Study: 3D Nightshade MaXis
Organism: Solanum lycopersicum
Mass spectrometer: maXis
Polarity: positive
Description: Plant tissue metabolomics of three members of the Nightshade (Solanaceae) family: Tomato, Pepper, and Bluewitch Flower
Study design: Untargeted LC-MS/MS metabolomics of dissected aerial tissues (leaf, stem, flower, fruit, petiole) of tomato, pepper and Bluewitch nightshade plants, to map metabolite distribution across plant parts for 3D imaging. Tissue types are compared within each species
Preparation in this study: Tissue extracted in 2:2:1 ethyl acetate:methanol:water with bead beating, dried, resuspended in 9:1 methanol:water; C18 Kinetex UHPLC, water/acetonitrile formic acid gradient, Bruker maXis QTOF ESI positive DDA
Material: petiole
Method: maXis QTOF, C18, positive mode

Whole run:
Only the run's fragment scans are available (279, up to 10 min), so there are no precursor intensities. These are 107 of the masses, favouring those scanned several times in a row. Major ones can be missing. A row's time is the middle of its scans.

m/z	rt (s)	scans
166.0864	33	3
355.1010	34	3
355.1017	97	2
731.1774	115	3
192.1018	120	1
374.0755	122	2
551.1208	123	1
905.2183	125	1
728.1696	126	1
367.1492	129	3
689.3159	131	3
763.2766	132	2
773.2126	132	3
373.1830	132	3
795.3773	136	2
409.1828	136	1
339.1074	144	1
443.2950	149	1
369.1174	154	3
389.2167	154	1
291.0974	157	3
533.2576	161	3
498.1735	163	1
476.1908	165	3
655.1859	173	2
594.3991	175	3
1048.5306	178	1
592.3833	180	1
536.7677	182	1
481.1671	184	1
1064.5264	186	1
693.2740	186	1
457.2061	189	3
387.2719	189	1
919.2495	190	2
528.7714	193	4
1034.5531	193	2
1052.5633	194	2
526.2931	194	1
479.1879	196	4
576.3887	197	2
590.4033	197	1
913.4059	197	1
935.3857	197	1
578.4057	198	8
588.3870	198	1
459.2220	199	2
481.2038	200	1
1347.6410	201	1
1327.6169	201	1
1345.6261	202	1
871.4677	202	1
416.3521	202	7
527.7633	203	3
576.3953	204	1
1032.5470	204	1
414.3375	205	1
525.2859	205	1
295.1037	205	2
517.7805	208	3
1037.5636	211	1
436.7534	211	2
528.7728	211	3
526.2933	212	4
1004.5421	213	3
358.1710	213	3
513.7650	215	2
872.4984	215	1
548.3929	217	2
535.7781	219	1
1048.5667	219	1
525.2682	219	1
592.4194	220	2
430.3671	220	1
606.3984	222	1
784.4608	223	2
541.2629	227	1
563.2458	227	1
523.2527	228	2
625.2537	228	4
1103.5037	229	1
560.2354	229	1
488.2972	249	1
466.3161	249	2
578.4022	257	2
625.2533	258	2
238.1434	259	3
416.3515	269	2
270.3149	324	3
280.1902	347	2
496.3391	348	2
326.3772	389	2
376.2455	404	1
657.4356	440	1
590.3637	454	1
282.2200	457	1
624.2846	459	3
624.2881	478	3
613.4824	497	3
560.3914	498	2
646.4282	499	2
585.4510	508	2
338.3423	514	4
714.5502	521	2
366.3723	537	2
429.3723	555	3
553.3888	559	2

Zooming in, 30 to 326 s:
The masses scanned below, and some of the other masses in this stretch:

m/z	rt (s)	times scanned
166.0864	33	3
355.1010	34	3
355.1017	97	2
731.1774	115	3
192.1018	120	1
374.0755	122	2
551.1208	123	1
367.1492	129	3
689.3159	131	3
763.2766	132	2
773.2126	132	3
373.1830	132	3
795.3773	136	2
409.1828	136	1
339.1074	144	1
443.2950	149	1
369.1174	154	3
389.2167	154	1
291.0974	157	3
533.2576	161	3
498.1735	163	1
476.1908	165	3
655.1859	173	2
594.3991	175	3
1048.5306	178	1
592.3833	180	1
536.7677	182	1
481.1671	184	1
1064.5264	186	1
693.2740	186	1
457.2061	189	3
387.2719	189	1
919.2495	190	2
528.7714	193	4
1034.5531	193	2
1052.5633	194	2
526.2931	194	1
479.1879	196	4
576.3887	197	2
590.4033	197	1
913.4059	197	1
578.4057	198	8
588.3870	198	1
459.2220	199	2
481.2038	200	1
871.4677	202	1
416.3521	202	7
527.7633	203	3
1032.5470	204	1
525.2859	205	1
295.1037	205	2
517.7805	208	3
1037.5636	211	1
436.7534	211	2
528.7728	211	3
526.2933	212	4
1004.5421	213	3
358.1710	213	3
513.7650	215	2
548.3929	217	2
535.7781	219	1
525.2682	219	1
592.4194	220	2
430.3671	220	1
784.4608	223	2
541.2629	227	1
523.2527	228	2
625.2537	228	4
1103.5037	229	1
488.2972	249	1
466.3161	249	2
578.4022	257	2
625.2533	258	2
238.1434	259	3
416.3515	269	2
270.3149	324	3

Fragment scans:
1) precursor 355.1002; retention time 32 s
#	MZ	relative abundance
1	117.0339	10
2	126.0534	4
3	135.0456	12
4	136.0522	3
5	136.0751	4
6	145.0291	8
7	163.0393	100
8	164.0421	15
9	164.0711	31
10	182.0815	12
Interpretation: Tentatively Chlorogenic Acid, O=C(C=Cc1ccc(O)c(O)c1)OC1CC(O)(C(=O)O)CC(O)C1O (C16H18O9, [M+H]+). Class: Cinnamic acids and derivatives.
Ranked candidates for C16H18O9 [M+H]+: Chlorogenic Acid, O=C(C=Cc1ccc(O)c(O)c1)OC1CC(O)(C(=O)O)CC(O)C1O: 0.57; 1-Caffeoylquinic acid, O=C(C=Cc1ccc(O)c(O)c1)OC1(C(=O)O)CC(O)C(O)C(O)C1: 0.18; Cryptochlorogenic acid, O=C(C=Cc1ccc(O)c(O)c1)OC1C(O)CC(O)(C(=O)O)CC1O: 0.06; something else: 0.19
Peak formulas, by exact mass: m/z 163.0393 C9H7O3+; m/z 145.0291 C9H5O2+; m/z 117.0339 C8H5O+

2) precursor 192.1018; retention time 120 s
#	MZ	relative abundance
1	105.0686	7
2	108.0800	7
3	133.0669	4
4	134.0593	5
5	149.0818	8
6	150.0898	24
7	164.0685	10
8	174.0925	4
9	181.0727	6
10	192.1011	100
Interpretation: Ion formula C11H14NO2+; adduct and structure open. This scan alone may not settle the call.

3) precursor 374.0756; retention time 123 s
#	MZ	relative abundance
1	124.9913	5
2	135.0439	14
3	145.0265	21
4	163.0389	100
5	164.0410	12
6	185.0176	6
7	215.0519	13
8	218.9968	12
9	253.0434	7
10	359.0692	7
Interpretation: Ranked ion formulas (unconfirmed): C15H15F3N3O3S+ 0.89. The first would be C15H14F3N3O3S as [M+H]+.

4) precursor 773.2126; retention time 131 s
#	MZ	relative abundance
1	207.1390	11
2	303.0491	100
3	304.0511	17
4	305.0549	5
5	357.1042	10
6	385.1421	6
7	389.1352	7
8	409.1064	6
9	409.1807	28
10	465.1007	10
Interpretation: [M+H]+ of C33H40O21; a weak lead is CC1OC(OCC2OC(Oc3cc(O)c4c(=O)c(OC5OC(CO)C(O)C(O)C5O)c(-c5ccc(O)c(O)c5)oc4c3)C(O)C(O)C2O)C(O)C(O)C1O or something close to it. Class: Flavonoids.
Peak formulas, by exact mass: m/z 465.1007 C21H21O12+; m/z 409.1807 C28H25O3+; m/z 409.1064 C26H17O5+; m/z 385.1421 C25H21O4+; m/z 357.1042 C12H21O12+; m/z 303.0491 C15H11O7+; m/z 207.1390 C13H19O2+

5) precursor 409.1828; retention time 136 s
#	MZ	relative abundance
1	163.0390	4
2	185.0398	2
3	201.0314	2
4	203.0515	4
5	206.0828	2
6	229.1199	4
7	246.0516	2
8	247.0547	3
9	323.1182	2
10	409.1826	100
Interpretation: Tentative composition C19H30NaO8+.
Ranked candidates for C19H30O8 [M+Na]+: CC1=C(O)C(=O)CC(C)(C)C1C=CC(C)OC1OC(CO)C(O)C(O)C1O: 0.07; CC1=C(C=CC(C)OC2OC(CO)C(O)C(O)C2O)C(C)(C)C(O)C(=O)C1: 0.04; Macarangioside D, CC(C=CC1C(CO)=CC(=O)CC1(C)C)OC1OC(CO)C(O)C(O)C1O: 0.03; something else: 0.86
Peak formulas, by exact mass: m/z 409.1826 C19H30NaO8+ (precursor); m/z 229.1199 C13H18NaO2+; m/z 203.0515 C6H12NaO6+; m/z 163.0390 C9H7O3+

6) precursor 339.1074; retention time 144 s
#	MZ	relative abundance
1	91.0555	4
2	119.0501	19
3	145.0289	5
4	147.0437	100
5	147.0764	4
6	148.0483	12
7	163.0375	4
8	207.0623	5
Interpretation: Tentatively O=C(C=Cc1ccc(O)cc1)OC1CC(O)(C(=O)O)CC(O)C1O (C16H18O8, [M+H]+).
Ranked candidates for C16H18O8 [M+H]+: O=C(C=Cc1ccc(O)cc1)OC1CC(O)(C(=O)O)CC(O)C1O: 0.50; 4-P-Coumaroylquinic acid, O=C(C=Cc1ccc(O)cc1)OC1C(O)CC(O)(C(=O)O)CC1O: 0.12; something else: 0.38
Peak formulas, by exact mass: m/z 147.0437 C9H7O2+; m/z 145.0289 C9H5O2+; m/z 119.0501 C8H7O+

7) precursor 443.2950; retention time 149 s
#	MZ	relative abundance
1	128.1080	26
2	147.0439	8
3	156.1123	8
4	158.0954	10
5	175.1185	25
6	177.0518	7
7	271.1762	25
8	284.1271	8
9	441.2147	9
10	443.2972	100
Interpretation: Ion C20H39N6O5+, likely [M+H]+ of C20H38N6O5; structure open.
Ranked candidates for C20H38N6O5 [M+H]+: Leupeptin acid, CC(=O)NC(CC(C)C)C(=O)NC(CC(C)C)C(=O)NC(CCCN=C(N)N)C(=O)O: 0.11; something else: 0.89
Peak formulas, by exact mass: m/z 443.2972 C20H39N6O5+ (precursor); m/z 271.1762 C12H23N4O3+; m/z 175.1185 C6H15N4O2+; m/z 158.0954 C11H12N+; m/z 156.1123 C7H14N3O+; m/z 147.0439 C9H7O2+; m/z 128.1080 C7H14NO+

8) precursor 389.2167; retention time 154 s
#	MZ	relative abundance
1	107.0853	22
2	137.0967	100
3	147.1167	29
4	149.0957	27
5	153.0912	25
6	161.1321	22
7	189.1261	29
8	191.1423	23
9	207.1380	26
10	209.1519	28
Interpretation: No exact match. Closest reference: 2-Cyclohexen-1-one, 4-[(1E)-3-(beta-D-glucopyranosyloxy)-4-hydroxy-1-buten-1-yl]-3,5,5-trimethyl-, (4R)-, CC1=C(C=CC(CO)OC2OC(CO)C(O)C(O)C2O)C(C)(C)CC(=O)C1 ([M+H]+ 387.2013), shifted by +2.0157 (+H2). That gives C19H32O8 ([M+H]+). Treat the relationship as a lead only.
Peak formulas, by exact mass: m/z 209.1519 C13H21O2+; m/z 207.1380 C13H19O2+; m/z 191.1423 C13H19O+; m/z 189.1261 C13H17O+; m/z 161.1321 C12H17+; m/z 153.0912 C9H13O2+; m/z 149.0957 C10H13O+; m/z 147.1167 C11H15+; m/z 137.0967 C9H13O+; m/z 107.0853 C8H11+

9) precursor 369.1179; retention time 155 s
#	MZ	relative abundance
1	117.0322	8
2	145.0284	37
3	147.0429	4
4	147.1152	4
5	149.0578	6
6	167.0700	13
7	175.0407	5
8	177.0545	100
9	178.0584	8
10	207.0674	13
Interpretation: Likely 4-Feruloylquinic acid, COc1cc(C=CC(=O)OC2C(O)CC(O)(C(=O)O)CC2O)ccc1O or a close isomer (C17H20O9, [M+H]+).
Ranked candidates for C17H20O9 [M+H]+: 4-Feruloylquinic acid, COc1cc(C=CC(=O)OC2C(O)CC(O)(C(=O)O)CC2O)ccc1O: 0.17; 3-O-Feruloylquinic acid, COc1cc(C=CC(=O)OC2CC(O)(C(=O)O)CC(O)C2O)ccc1O: 0.13; Methyl chlorogenate, COC(=O)C1(O)CC(O)C(O)C(OC(=O)C=Cc2ccc(O)c(O)c2)C1: 0.09; COc1cc(C=CC(=O)OC2CC(O)(OC=O)CC(O)C2O)ccc1O: 0.04; something else: 0.57
Peak formulas, by exact mass: m/z 177.0545 C10H9O3+; m/z 167.0700 C9H11O3+; m/z 147.0429 C9H7O2+; m/z 145.0284 C9H5O2+; m/z 117.0322 C8H5O+

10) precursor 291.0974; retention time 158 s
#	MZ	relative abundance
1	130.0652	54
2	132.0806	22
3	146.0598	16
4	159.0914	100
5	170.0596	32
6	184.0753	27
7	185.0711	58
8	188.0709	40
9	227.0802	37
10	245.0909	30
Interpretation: Tentatively Malonyltryptophan, O=C(O)CC(=O)NC(Cc1c[nH]c2ccccc12)C(=O)O (C14H14N2O5, [M+H]+). Class: Carboxylic acids and derivatives.
Ranked candidates for C14H14N2O5 [M+H]+: Malonyltryptophan, O=C(O)CC(=O)NC(Cc1c[nH]c2ccccc12)C(=O)O: 0.67; something else: 0.33
Peak formulas, by exact mass: m/z 245.0909 C13H13N2O3+ (loss of CH2O2); m/z 227.0802 C13H11N2O2+ (loss of CH2O2 + H2O); m/z 188.0709 C11H10NO2+; m/z 185.0711 C11H9N2O+; m/z 184.0753 C12H10NO+; m/z 170.0596 C11H8NO+; m/z 159.0914 C10H11N2+; m/z 146.0598 C9H8NO+; m/z 132.0806 C9H10N+; m/z 130.0652 C9H8N+

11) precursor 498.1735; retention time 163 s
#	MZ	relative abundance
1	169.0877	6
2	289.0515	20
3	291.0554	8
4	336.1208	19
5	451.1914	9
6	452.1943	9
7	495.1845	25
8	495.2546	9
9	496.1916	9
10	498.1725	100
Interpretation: Ion formula C24H29NNaO9+; adduct and structure open.

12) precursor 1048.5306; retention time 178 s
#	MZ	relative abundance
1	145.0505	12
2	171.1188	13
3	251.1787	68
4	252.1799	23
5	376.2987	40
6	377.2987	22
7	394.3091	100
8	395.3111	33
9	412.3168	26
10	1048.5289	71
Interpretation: Ion C50H82NO22+, likely [M+H]+ of C50H81NO22; structure open. Class: Steroids and steroid derivatives.
Peak formulas, by exact mass: m/z 1048.5289 C50H82NO22+ (precursor); m/z 394.3091 C27H40NO+; m/z 376.2987 C27H38N+; m/z 251.1787 C19H23+; m/z 145.0505 C6H9O4+

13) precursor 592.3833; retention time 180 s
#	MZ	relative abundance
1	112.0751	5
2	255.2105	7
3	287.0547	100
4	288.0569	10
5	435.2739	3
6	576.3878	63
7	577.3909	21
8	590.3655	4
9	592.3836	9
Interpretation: Tentative composition C33H54NO8+. Class: Steroids and steroid derivatives.
Peak formulas, by exact mass: m/z 592.3836 C33H54NO8+ (precursor); m/z 287.0547 C15H11O6+; m/z 255.2105 C19H27+; m/z 112.0751 C6H10NO+

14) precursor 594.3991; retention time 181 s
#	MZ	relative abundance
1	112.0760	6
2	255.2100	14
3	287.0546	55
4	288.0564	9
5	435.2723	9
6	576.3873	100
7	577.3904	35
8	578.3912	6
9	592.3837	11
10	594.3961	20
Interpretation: Tentative composition C33H56NO8+. Class: Steroids and steroid derivatives.
Peak formulas, by exact mass: m/z 594.3961 C33H56NO8+ (precursor); m/z 576.3873 C33H54NO7+ (loss of H2O); m/z 435.2723 C25H39O6+; m/z 287.0546 C15H11O6+; m/z 255.2100 C19H27+; m/z 112.0760 C6H10NO+

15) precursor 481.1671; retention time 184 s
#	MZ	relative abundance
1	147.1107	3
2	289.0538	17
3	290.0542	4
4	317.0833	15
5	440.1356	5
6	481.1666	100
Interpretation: Ion C21H30NaO11+, likely [M+Na]+ of C21H30O11; structure open. This scan alone may not settle the call.
Peak formulas, by exact mass: m/z 481.1666 C21H30NaO11+ (precursor); m/z 317.0833 C11H18NaO9+

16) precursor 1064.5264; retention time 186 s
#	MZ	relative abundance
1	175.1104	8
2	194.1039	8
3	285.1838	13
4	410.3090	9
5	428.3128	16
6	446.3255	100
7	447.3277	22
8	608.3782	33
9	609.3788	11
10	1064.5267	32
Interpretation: Ion C50H82NO23+, likely [M+H]+ of C50H81NO23; structure open. Class: Steroids and steroid derivatives.
Peak formulas, by exact mass: m/z 1064.5267 C50H82NO23+ (precursor); m/z 608.3782 C33H54NO9+; m/z 446.3255 C27H44NO4+; m/z 410.3090 C20H44NO7+; m/z 285.1838 C19H25O2+; m/z 175.1104 C12H15O+

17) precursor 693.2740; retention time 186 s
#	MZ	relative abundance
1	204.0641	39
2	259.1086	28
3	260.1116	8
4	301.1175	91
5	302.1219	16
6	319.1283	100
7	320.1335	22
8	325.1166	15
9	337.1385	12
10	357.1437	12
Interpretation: Ion C35H41N4O11+, likely [M+H]+ of C35H40N4O11; structure open. Class: Tetrapyrroles and derivatives.
Ranked candidates for C35H40N4O11 [M+H]+: COC(=O)C1C(=O)c2c([nH]c(Cc3[nH]c(C=O)c(C)c3CCO)c2C)C1c1[nH]c(C=C2NC(=O)C(C(O)CO)=C2CO)c(C)c1CCC(=O)O (in silico): 0.11; something else: 0.89
Peak formulas, by exact mass: m/z 357.1437 C19H21N2O5+; m/z 337.1385 C16H21N2O6+; m/z 319.1283 C16H19N2O5+; m/z 301.1175 C16H17N2O4+; m/z 259.1086 C14H15N2O3+

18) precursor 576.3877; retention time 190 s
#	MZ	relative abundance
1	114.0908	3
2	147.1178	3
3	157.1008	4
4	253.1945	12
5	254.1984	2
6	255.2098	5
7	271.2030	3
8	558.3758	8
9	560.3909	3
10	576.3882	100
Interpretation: Tentative composition C33H54NO7+.
Ranked candidates for C33H53NO7 [M+H]+: 3beta-{O-glucopyranosyloxy}-22alphaN-spirosol-5-ene, CC1CCC2(NC1)OC1CC3C4CC=C5CC(OC6OC(CO)C(O)C(O)C6O)CCC5(C)C4CCC3(C)C1C2C: 0.50; something else: 0.50
Peak formulas, by exact mass: m/z 576.3882 C33H54NO7+ (precursor); m/z 558.3758 C33H52NO6+ (loss of H2O); m/z 255.2098 C19H27+; m/z 253.1945 C19H25+; m/z 157.1008 C12H13+; m/z 147.1178 C11H15+; m/z 114.0908 C6H12NO+

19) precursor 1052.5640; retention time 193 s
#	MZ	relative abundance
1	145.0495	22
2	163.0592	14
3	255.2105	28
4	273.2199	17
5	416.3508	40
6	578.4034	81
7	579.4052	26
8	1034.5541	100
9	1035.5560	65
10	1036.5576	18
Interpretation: Ion formula C50H86NO22+; adduct and structure open. Class: Steroids and steroid derivatives.
Peak formulas, by exact mass: m/z 1034.5541 C50H84NO21+ (loss of H2O); m/z 416.3508 C27H46NO2+; m/z 273.2199 C19H29O+; m/z 255.2105 C19H27+; m/z 163.0592 C6H11O5+; m/z 145.0495 C6H9O4+

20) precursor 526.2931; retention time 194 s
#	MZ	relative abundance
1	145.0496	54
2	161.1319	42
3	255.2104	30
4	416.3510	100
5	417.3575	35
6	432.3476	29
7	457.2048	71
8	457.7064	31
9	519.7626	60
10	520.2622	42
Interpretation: No confident match or formula.

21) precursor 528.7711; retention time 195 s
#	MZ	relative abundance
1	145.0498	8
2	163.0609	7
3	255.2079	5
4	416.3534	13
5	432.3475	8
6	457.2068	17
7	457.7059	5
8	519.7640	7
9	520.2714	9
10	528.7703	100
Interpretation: Not annotated.

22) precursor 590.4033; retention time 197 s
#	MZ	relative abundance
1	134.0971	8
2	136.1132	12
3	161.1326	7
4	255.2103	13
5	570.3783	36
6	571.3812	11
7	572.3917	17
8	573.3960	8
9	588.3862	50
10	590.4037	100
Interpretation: Losses from the precursor: H2O to 572.3917. Small ions: 161.1326 C12H17+, 136.1132 C9H14N+, 134.0971 C9H12N+.

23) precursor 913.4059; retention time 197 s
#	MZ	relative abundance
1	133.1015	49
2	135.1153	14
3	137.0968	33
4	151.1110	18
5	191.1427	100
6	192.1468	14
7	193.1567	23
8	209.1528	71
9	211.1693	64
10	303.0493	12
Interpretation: Ion formula C44H65O20+; adduct and structure open.
Ranked candidates for C22H32O10 [2M+H]+: CC1=CC(=O)CC(C)(C)C1C=CC(C)OC1OC(COC(=O)CC(=O)O)C(O)C(O)C1O (in silico): 0.19; something else: 0.81
Peak formulas, by exact mass: m/z 303.0493 C15H11O7+; m/z 211.1693 C13H23O2+; m/z 209.1528 C13H21O2+; m/z 191.1427 C13H19O+; m/z 151.1110 C10H15O+; m/z 137.0968 C9H13O+; m/z 133.1015 C10H13+

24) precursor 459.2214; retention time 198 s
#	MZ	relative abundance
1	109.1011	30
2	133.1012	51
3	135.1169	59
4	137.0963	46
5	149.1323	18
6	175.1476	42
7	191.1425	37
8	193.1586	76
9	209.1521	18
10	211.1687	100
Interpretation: [M+H]+ of C22H34O10; a weak lead is CC1=CC(=O)CC(C)(C)C1CCC(C)OC1OC(COC(=O)CC(=O)O)C(O)C(O)C1O or something close to it. Class: Fatty Acyls.
Peak formulas, by exact mass: m/z 211.1687 C13H23O2+; m/z 209.1521 C13H21O2+; m/z 193.1586 C13H21O+; m/z 191.1425 C13H19O+; m/z 175.1476 C13H19+; m/z 149.1323 C11H17+; m/z 137.0963 C9H13O+; m/z 135.1169 C10H15+; m/z 133.1012 C10H13+; m/z 109.1011 C8H13+

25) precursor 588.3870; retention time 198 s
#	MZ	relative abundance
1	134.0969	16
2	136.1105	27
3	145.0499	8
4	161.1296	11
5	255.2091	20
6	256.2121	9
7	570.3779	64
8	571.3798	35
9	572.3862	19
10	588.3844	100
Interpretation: Losses from the precursor: H2O to 570.3779. Small ions: 134.0969 C9H12N+.

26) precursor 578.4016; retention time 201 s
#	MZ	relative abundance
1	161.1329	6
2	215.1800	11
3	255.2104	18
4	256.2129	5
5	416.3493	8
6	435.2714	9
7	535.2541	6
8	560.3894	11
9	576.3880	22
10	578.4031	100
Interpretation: Ion C33H56NO7+, likely [M+H]+ of C33H55NO7; structure open. Class: Steroids and steroid derivatives.
Ranked candidates for C33H55NO7 [M+H]+: CC1CCC2(NC1)OC1CC3C4CCC5CC(OC6OC(CO)C(O)C(O)C6O)CCC5(C)C4CCC3(C)C1C2C: 0.47; Capsicastrine, CC1CCC(C(C)C2C(O)CC3C4CC=C5CC(OC6OC(CO)C(O)C(O)C6O)CCC5(C)C4CCC32C)NC1: 0.19; something else: 0.34
Peak formulas, by exact mass: m/z 578.4031 C33H56NO7+ (precursor); m/z 435.2714 C25H39O6+; m/z 255.2104 C19H27+; m/z 215.1800 C16H23+; m/z 161.1329 C12H17+

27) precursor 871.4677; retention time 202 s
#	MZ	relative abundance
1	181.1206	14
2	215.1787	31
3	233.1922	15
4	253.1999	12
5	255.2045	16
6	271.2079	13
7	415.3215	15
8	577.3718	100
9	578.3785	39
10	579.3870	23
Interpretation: Ion C44H71O17+, likely [M+H]+ of C44H70O17; structure open. This scan alone may not settle the call.
Ranked candidates for C44H70O17 [M+H]+: CC1=C(CCC(C)COC2OC(CO)C(O)C(O)C2O)OC2CC3C4CC=C5CC(OC6OC(CO)C(OC7OCC(O)C(O)C7O)C(O)C6O)CCC5(C)C4CCC3(C)C12: 0.04; Capsicoside C3, CC1CCC2(OC1)OC1CC3C4CC=C5CC(OC6OC(CO)C(OC7OC(CO)C(O)C(OC8OCC(O)C(O)C8O)C7O)C(O)C6O)CCC5(C)C4CCC3(C)C1C2C: 0.04; CC1CCC2(OC1)OC1CC3C4CC=C5CC(OC6OC(CO)C(OC7OC(COC8OCC(O)C(O)C8O)C(O)C(O)C7O)C(O)C6O)CCC5(C)C4CCC3(C)C1C2C (in silico): 0.03; something else: 0.89
Peak formulas, by exact mass: m/z 579.3870 C33H55O8+; m/z 577.3718 C33H53O8+; m/z 415.3215 C27H43O3+; m/z 215.1787 C16H23+

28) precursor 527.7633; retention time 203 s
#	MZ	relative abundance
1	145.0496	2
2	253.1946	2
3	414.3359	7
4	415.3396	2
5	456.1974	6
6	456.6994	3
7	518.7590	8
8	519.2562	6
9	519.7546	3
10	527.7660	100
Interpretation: No annotation.

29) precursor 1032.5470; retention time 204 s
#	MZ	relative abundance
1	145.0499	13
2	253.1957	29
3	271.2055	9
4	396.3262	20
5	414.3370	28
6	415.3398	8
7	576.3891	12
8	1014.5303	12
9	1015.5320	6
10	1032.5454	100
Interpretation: Likely Dehydrotomatine, CC1CCC2(NC1)OC1CC3C4CC=C5CC(OC6OC(CO)C(OC7OC(CO)C(O)C(OC8OCC(O)C(O)C8O)C7OC7OC(CO)C(O)C(O)C7O)C(O)C6O)CCC5(C)C4CCC3(C)C1C2C or a close isomer (C50H81NO21, [M+H]+). Class: Steroids and steroid derivatives.
Ranked candidates for C50H81NO21 [M+H]+: Dehydrotomatine, CC1CCC2(NC1)OC1CC3C4CC=C5CC(OC6OC(CO)C(OC7OC(CO)C(O)C(OC8OCC(O)C(O)C8O)C7OC7OC(CO)C(O)C(O)C7O)C(O)C6O)CCC5(C)C4CCC3(C)C1C2C: 0.44; something else: 0.56
Peak formulas, by exact mass: m/z 1032.5454 C50H82NO21+ (precursor); m/z 1014.5303 C50H80NO20+ (loss of H2O); m/z 576.3891 C33H54NO7+; m/z 414.3370 C27H44NO2+; m/z 396.3262 C27H42NO+; m/z 271.2055 C19H27O+; m/z 253.1957 C19H25+; m/z 145.0499 C6H9O4+

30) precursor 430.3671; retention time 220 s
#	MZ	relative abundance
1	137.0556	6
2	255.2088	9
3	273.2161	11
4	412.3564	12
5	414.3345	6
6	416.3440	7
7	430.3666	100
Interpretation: Ion formula C28H48NO2+; adduct and structure open.
Peak formulas, by exact mass: m/z 430.3666 C28H48NO2+ (precursor); m/z 414.3345 C27H44NO2+ (loss of CH4); m/z 412.3564 C28H46NO+ (loss of H2O); m/z 255.2088 C19H27+

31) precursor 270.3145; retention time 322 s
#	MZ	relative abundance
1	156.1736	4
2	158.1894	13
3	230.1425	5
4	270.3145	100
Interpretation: Ion formula C18H40N+; adduct and structure open. Class: Organonitrogen compounds.
Peak formulas, by exact mass: m/z 270.3145 C18H40N+ (precursor); m/z 158.1894 C10H24N+; m/z 156.1736 C10H22N+

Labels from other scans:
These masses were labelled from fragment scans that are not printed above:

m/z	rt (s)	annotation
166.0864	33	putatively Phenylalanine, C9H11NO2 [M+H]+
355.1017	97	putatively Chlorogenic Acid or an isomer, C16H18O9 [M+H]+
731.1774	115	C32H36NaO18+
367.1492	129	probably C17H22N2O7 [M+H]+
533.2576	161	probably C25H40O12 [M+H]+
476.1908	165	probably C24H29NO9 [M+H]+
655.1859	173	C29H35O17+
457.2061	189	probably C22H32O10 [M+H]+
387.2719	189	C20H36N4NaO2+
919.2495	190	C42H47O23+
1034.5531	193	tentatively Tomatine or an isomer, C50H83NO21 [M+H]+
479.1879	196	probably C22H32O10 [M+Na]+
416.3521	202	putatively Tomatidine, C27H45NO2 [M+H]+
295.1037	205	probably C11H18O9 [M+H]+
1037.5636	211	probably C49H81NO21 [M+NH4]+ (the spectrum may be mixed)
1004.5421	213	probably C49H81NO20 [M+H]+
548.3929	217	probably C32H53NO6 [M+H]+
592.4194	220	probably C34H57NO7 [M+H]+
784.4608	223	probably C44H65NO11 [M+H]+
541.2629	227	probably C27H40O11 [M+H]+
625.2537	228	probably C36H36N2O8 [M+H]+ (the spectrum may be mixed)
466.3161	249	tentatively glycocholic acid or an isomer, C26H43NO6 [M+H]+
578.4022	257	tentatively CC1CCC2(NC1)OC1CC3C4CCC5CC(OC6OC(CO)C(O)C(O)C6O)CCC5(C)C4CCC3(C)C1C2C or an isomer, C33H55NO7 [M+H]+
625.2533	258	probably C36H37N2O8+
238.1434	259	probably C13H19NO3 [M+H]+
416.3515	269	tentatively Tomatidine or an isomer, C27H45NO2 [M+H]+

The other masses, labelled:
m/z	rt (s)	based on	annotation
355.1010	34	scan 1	tentatively Chlorogenic Acid, C16H18O9 [M+H]+
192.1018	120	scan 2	probably C11H14NO2+
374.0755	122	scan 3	unassigned
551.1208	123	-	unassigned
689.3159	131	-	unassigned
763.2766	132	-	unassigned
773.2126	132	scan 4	tentatively CC1OC(OCC2OC(Oc3cc(O)c4c(=O)c(OC5OC(CO)C(O)C(O)C5O)c(-c5ccc(O)c(O)c5)oc4c3)C(O)C(O)C2O)C(O)C(O)C1O or an isomer, C33H40O21 [M+H]+
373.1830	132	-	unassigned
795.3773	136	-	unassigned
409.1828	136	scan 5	tentatively C19H30NaO8+
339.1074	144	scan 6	tentatively O=C(C=Cc1ccc(O)cc1)OC1CC(O)(C(=O)O)CC(O)C1O, C16H18O8 [M+H]+
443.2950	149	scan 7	probably C20H38N6O5 [M+H]+
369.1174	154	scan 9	likely 4-Feruloylquinic acid or an isomer, C17H20O9 [M+H]+
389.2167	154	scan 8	probably C19H32O8 [M+H]+
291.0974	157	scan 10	tentatively Malonyltryptophan, C14H14N2O5 [M+H]+
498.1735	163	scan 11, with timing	probably [M+Na]+ of the molecule that gives 476.1908 (C24H29NO9)
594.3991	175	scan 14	tentatively C33H56NO8+
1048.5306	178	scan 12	probably C50H81NO22 [M+H]+
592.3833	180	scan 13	tentatively C33H54NO8+
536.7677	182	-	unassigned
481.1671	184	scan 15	probably C21H30O11 [M+Na]+
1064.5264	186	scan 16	probably C50H81NO23 [M+H]+
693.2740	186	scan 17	probably C35H40N4O11 [M+H]+
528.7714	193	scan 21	unassigned
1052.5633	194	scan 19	C50H86NO22+
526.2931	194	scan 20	unassigned
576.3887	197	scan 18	tentatively C33H54NO7+
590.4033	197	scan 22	unassigned
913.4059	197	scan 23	C44H65O20+
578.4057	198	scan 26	probably C33H55NO7 [M+H]+
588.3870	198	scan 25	unassigned
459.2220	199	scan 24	tentatively CC1=CC(=O)CC(C)(C)C1CCC(C)OC1OC(COC(=O)CC(=O)O)C(O)C(O)C1O or an isomer, C22H34O10 [M+H]+
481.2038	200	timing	probably [M+Na]+ of the molecule that gives 459.2220 (C22H34O10)
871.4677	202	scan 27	probably C44H70O17 [M+H]+
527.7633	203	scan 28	unassigned
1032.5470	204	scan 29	likely Dehydrotomatine or an isomer, C50H81NO21 [M+H]+
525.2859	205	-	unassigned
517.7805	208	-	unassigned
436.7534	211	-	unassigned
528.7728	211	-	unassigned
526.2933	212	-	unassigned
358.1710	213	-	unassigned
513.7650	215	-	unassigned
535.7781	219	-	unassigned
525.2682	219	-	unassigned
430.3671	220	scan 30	C28H48NO2+
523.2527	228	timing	probably [M+H-H2O]+ of the molecule that gives 541.2629 (C27H40O11)
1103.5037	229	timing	probably [2M+Na]+ of the molecule that gives 541.2629 (C27H40O11)
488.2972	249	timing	probably [M+Na]+ of the molecule that gives 466.3161 (tentatively glycocholic acid or an isomer)
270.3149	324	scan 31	C18H40N+

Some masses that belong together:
- At 165 s, 2 masses probably come from one molecule, C24H29NO9: 476.1908 [M+H]+ and 498.1735 [M+Na]+.
- At 199 s, 2 masses probably come from one molecule, tentatively CC1=CC(=O)CC(C)(C)C1CCC(C)OC1OC(COC(=O)CC(=O)O)C(O)C(O)C1O or an isomer (C22H34O10): 459.2220 [M+H]+ and 481.2038 [M+Na]+.
- At 227 s, 3 masses probably come from one molecule, C27H40O11: 541.2629 [M+H]+, 523.2527 [M+H-H2O]+ and 1103.5037 [2M+Na]+.
- At 249 s, 2 masses probably come from one molecule, tentatively glycocholic acid or an isomer (C26H43NO6): 466.3161 [M+H]+ and 488.2972 [M+Na]+.